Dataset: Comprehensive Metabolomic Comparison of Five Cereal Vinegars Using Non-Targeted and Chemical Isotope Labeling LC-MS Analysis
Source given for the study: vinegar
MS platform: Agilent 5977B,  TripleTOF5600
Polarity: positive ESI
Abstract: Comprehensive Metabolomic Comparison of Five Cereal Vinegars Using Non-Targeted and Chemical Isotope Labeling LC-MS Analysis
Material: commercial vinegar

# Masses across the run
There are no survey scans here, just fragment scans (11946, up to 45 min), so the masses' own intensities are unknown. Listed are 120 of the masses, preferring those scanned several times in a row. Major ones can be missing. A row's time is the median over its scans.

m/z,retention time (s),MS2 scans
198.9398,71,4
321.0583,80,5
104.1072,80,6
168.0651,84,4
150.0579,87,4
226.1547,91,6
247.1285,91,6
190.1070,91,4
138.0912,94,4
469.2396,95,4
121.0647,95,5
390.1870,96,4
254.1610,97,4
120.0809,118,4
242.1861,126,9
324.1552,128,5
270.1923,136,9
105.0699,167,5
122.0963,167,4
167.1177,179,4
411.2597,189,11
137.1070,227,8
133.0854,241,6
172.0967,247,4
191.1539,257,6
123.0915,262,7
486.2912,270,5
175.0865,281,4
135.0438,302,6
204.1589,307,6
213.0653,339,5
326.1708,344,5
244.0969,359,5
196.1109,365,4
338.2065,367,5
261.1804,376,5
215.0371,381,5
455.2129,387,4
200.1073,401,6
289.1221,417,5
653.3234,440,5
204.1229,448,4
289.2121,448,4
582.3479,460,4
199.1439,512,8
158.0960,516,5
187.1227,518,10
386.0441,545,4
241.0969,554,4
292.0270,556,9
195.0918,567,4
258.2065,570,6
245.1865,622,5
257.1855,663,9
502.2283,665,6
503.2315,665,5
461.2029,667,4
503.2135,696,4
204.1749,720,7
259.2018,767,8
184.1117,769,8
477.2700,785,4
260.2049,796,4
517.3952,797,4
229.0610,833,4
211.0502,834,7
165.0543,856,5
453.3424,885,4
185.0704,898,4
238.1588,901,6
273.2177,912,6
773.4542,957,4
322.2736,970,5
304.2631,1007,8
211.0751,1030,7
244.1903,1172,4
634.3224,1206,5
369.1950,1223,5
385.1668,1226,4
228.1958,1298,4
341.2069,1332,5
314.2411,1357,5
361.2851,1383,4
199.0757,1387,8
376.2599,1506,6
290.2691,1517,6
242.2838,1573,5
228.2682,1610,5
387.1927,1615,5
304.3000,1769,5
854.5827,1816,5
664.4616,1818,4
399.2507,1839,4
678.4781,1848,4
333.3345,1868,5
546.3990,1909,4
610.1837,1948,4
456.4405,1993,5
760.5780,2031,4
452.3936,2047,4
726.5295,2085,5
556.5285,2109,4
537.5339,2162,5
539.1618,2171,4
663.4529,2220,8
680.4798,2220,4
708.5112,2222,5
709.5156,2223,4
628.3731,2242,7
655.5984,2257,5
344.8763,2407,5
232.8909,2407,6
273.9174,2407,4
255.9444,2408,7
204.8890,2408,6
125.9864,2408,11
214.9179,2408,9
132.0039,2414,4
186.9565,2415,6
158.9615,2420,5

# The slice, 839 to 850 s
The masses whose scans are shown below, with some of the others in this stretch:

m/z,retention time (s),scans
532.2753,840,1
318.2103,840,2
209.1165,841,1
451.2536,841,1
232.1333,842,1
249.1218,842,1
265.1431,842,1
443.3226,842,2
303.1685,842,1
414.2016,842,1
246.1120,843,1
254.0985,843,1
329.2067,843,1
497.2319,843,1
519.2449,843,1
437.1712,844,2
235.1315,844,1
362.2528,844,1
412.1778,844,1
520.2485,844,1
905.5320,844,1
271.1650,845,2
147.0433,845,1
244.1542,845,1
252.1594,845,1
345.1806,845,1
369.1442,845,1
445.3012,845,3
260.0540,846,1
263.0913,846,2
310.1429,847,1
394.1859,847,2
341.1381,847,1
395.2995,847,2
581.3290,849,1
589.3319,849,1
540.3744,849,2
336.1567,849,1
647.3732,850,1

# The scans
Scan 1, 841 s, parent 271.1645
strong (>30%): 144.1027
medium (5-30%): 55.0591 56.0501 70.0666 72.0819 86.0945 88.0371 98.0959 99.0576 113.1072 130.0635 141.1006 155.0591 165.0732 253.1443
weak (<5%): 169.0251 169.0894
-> C13H23N2O4+; most likely C13H22N2O4 as [M+H]+. No structure assigned. Confidence 0.80. Likely class: Carboxylic acids and derivatives.
Fragment ions: 56.0501 C3H6N+; 72.0819 C4H10N+; 98.0959 C6H12N+; 113.1072 C6H13N2+; 144.1027 C7H14NO2+

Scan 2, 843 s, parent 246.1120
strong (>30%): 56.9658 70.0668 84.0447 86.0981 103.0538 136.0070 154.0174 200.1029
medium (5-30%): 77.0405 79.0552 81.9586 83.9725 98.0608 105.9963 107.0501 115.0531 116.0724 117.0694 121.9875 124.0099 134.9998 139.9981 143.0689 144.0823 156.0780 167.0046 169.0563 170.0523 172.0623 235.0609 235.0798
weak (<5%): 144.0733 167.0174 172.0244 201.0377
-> Ion formula probably C14H16NO3+. This scan alone may not settle the call. Much of the strong signal is not assigned to this ion.

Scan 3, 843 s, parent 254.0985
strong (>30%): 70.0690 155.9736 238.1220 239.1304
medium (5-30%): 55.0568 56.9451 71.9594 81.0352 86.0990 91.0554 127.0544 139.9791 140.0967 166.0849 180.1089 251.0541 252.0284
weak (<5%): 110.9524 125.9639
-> Fragments with one fitting formula: 127.0544 C10H7+, 91.0554 C7H7+.

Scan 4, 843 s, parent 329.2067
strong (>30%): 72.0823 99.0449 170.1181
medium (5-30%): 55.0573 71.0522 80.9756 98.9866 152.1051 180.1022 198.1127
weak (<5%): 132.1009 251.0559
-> C16H29N2O5+; most likely C16H28N2O5 as [M+H]+. No structure assigned.

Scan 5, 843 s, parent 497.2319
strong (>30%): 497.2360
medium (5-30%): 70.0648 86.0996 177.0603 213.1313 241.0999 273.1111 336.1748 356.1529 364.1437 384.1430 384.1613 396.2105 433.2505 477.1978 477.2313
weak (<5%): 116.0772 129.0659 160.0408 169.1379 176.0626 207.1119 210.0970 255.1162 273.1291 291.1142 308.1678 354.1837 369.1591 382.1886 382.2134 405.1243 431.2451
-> Fragments with one fitting formula: 129.0659 C5H9N2O2+, 70.0648 C4H8N+.

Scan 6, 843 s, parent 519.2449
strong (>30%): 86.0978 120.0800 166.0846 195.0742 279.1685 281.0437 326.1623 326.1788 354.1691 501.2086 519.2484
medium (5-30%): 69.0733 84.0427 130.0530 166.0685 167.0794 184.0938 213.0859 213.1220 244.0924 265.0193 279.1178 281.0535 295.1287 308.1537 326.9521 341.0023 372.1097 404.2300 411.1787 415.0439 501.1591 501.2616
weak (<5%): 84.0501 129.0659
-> Ion formula probably C25H35N4O8+. Confidence 0.57.
Chance of each structure for C25H36N4O9 [M+H-H2O]+: CCC(C)C(N)C(=O)NC(CCC(=O)O)C(=O)NC(CCC(=O)O)C(=O)NC(Cc1ccccc1)C(=O)O, p=13%; not listed, p=87%
Fragment ions: 86.0978 C5H12N+; 120.0800 C8H10N+; 129.0659 C5H9N2O2+; 130.0530 C8H6N2+•; 184.0938 C4H14N3O5+; 244.0924 C9H14N3O5+; 265.0193 C9H5N4O6+; 281.0535 C10H9N4O6+; 295.1287 C14H19N2O5+; 308.1537 C19H20N2O2+•; 326.1623 C16H24NO6+; 372.1097 C19H18NO7+; 501.2086 C25H31N3O8+•; 519.2484 C25H35N4O8+ (precursor)

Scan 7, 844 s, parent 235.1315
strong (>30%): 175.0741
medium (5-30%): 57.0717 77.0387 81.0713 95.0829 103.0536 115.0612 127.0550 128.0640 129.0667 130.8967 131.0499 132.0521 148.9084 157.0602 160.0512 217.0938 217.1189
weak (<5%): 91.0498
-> Ion formula probably C14H19O3+. The call may need more than this one scan.

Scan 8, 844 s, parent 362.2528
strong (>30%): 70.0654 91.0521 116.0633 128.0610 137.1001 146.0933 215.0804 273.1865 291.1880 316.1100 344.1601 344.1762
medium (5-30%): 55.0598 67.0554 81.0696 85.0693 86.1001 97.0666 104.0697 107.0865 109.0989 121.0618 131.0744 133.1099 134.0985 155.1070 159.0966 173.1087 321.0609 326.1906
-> Fragments with one fitting formula: 107.0865 C8H11+, 104.0697 C4H10NO2+, 81.0696 C6H9+, 70.0654 C4H8N+, 67.0554 C5H7+.

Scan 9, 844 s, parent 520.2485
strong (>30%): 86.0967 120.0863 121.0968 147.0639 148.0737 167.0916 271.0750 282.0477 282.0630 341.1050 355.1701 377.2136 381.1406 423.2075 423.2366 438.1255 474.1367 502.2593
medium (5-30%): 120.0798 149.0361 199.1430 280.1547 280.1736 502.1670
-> Fragments with one fitting formula: 121.0968 C4H13N2O2+, 86.0967 C5H12N+.

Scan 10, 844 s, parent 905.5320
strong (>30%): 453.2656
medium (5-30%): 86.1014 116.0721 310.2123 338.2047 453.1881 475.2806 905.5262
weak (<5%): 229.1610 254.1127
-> C44H73N8O12+; most likely C22H36N4O6 as [2M+H]+. No structure assigned. This ion alone may not settle the call. Confidence 0.71.
Fragment ions: 310.2123 C16H28N3O3+; 338.2047 C12H28N5O6+; 905.5262 C44H73N8O12+ (precursor)

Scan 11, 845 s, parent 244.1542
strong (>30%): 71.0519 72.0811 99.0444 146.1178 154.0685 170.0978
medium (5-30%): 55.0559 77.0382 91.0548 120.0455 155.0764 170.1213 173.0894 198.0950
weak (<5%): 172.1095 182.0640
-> Ion formula probably C12H22NO4+. Confidence 0.72.
Fragment ions: 72.0811 C4H10N+; 77.0382 C6H5+; 91.0548 C7H7+; 99.0444 C5H7O2+; 120.0455 C7H6NO+; 146.1178 C7H16NO2+ (C5H6O2 lost)

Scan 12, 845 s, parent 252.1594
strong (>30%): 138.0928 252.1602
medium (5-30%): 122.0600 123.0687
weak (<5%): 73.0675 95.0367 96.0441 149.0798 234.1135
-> C14H22NO3+; most likely C14H21NO3 as [M+H]+. No structure assigned. Confidence 0.92.
Fragment ions: 96.0441 C5H6NO+; 122.0600 C7H8NO+; 123.0687 C7H9NO+•; 138.0928 C8H12NO+; 252.1602 C14H22NO3+ (precursor)

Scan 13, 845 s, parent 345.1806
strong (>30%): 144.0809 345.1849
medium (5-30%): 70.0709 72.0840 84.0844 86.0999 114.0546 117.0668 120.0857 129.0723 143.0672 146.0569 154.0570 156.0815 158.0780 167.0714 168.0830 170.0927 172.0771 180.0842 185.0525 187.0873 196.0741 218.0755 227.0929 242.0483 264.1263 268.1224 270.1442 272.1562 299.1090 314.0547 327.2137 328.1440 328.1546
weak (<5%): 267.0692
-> Precursor loses NH3 to 328.1546. Fragments with one fitting formula: 156.0815 C11H10N+, 144.0809 C10H10N+, 114.0546 C5H8NO2+.

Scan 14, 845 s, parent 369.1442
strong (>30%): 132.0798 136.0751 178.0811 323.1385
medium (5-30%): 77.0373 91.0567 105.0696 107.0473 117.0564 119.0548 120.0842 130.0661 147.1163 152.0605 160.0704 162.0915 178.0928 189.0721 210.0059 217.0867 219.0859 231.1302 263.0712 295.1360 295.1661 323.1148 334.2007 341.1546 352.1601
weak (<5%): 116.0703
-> C20H21N2O5+; most likely C20H20N2O5 as [M+H]+. No structure assigned.

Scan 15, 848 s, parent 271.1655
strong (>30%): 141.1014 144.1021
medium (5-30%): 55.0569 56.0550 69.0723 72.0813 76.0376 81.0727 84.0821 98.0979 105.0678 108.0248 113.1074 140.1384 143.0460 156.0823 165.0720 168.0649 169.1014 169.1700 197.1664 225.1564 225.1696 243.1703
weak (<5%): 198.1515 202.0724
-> C13H23N2O4+; most likely C13H22N2O4 as [M+H]+. No structure assigned. Confidence 0.87. Likely class: Carboxylic acids and derivatives. This scan alone may not settle the call.
Fragment ions: 72.0813 C4H10N+; 84.0821 C5H10N+; 113.1074 C6H13N2+; 143.0460 C5H7N2O3+; 144.1021 C7H14NO2+; 168.0649 C8H10NO3+; 169.1700 C10H21N2+; 197.1664 C11H21N2O+ (C2H2O3 lost); 243.1703 C12H23N2O3+ (CO lost)

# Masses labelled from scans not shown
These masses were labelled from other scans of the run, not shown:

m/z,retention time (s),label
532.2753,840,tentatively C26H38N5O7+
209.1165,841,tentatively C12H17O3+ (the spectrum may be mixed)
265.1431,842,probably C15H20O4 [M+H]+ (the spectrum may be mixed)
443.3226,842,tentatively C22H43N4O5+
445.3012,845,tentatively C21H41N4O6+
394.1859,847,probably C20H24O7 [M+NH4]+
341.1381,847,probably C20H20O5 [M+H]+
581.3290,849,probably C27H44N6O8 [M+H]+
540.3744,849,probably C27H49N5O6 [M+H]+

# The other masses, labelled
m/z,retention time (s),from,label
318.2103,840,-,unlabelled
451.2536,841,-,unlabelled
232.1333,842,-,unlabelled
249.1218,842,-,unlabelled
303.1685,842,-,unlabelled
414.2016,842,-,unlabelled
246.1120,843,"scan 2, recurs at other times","tentatively C14H16NO3+ (the spectrum may be mixed) (perhaps background, or a peak's tail)"
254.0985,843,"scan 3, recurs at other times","unlabelled (perhaps background, or a peak's tail)"
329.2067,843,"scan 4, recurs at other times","probably C16H28N2O5 [M+H]+ (perhaps background, or a peak's tail)"
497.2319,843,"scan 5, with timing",probably [M+2Na-H]+ of the molecule that gives 905.5320 (C22H36N4O6)
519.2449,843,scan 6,tentatively C25H35N4O8+
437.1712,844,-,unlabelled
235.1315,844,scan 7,tentatively C14H19O3+
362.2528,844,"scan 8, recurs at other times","unlabelled (perhaps background, or a peak's tail)"
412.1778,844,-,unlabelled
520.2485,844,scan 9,unlabelled
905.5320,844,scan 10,probably C22H36N4O6 [2M+H]+
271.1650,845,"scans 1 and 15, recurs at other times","probably C13H22N2O4 [M+H]+ (perhaps background, or a peak's tail)"
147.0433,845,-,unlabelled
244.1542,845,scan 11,tentatively C12H22NO4+
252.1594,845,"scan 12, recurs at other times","probably C14H21NO3 [M+H]+ (perhaps background, or a peak's tail)"
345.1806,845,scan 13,unlabelled
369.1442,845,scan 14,probably C20H20N2O5 [M+H]+
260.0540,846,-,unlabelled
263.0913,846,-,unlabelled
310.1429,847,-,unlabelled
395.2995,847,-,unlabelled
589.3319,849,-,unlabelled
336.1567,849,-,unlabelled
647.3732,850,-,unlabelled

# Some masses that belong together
- At 844 s, 2 masses probably come from one molecule, C22H36N4O6: 905.5320 [2M+H]+ and 497.2319 [M+2Na-H]+.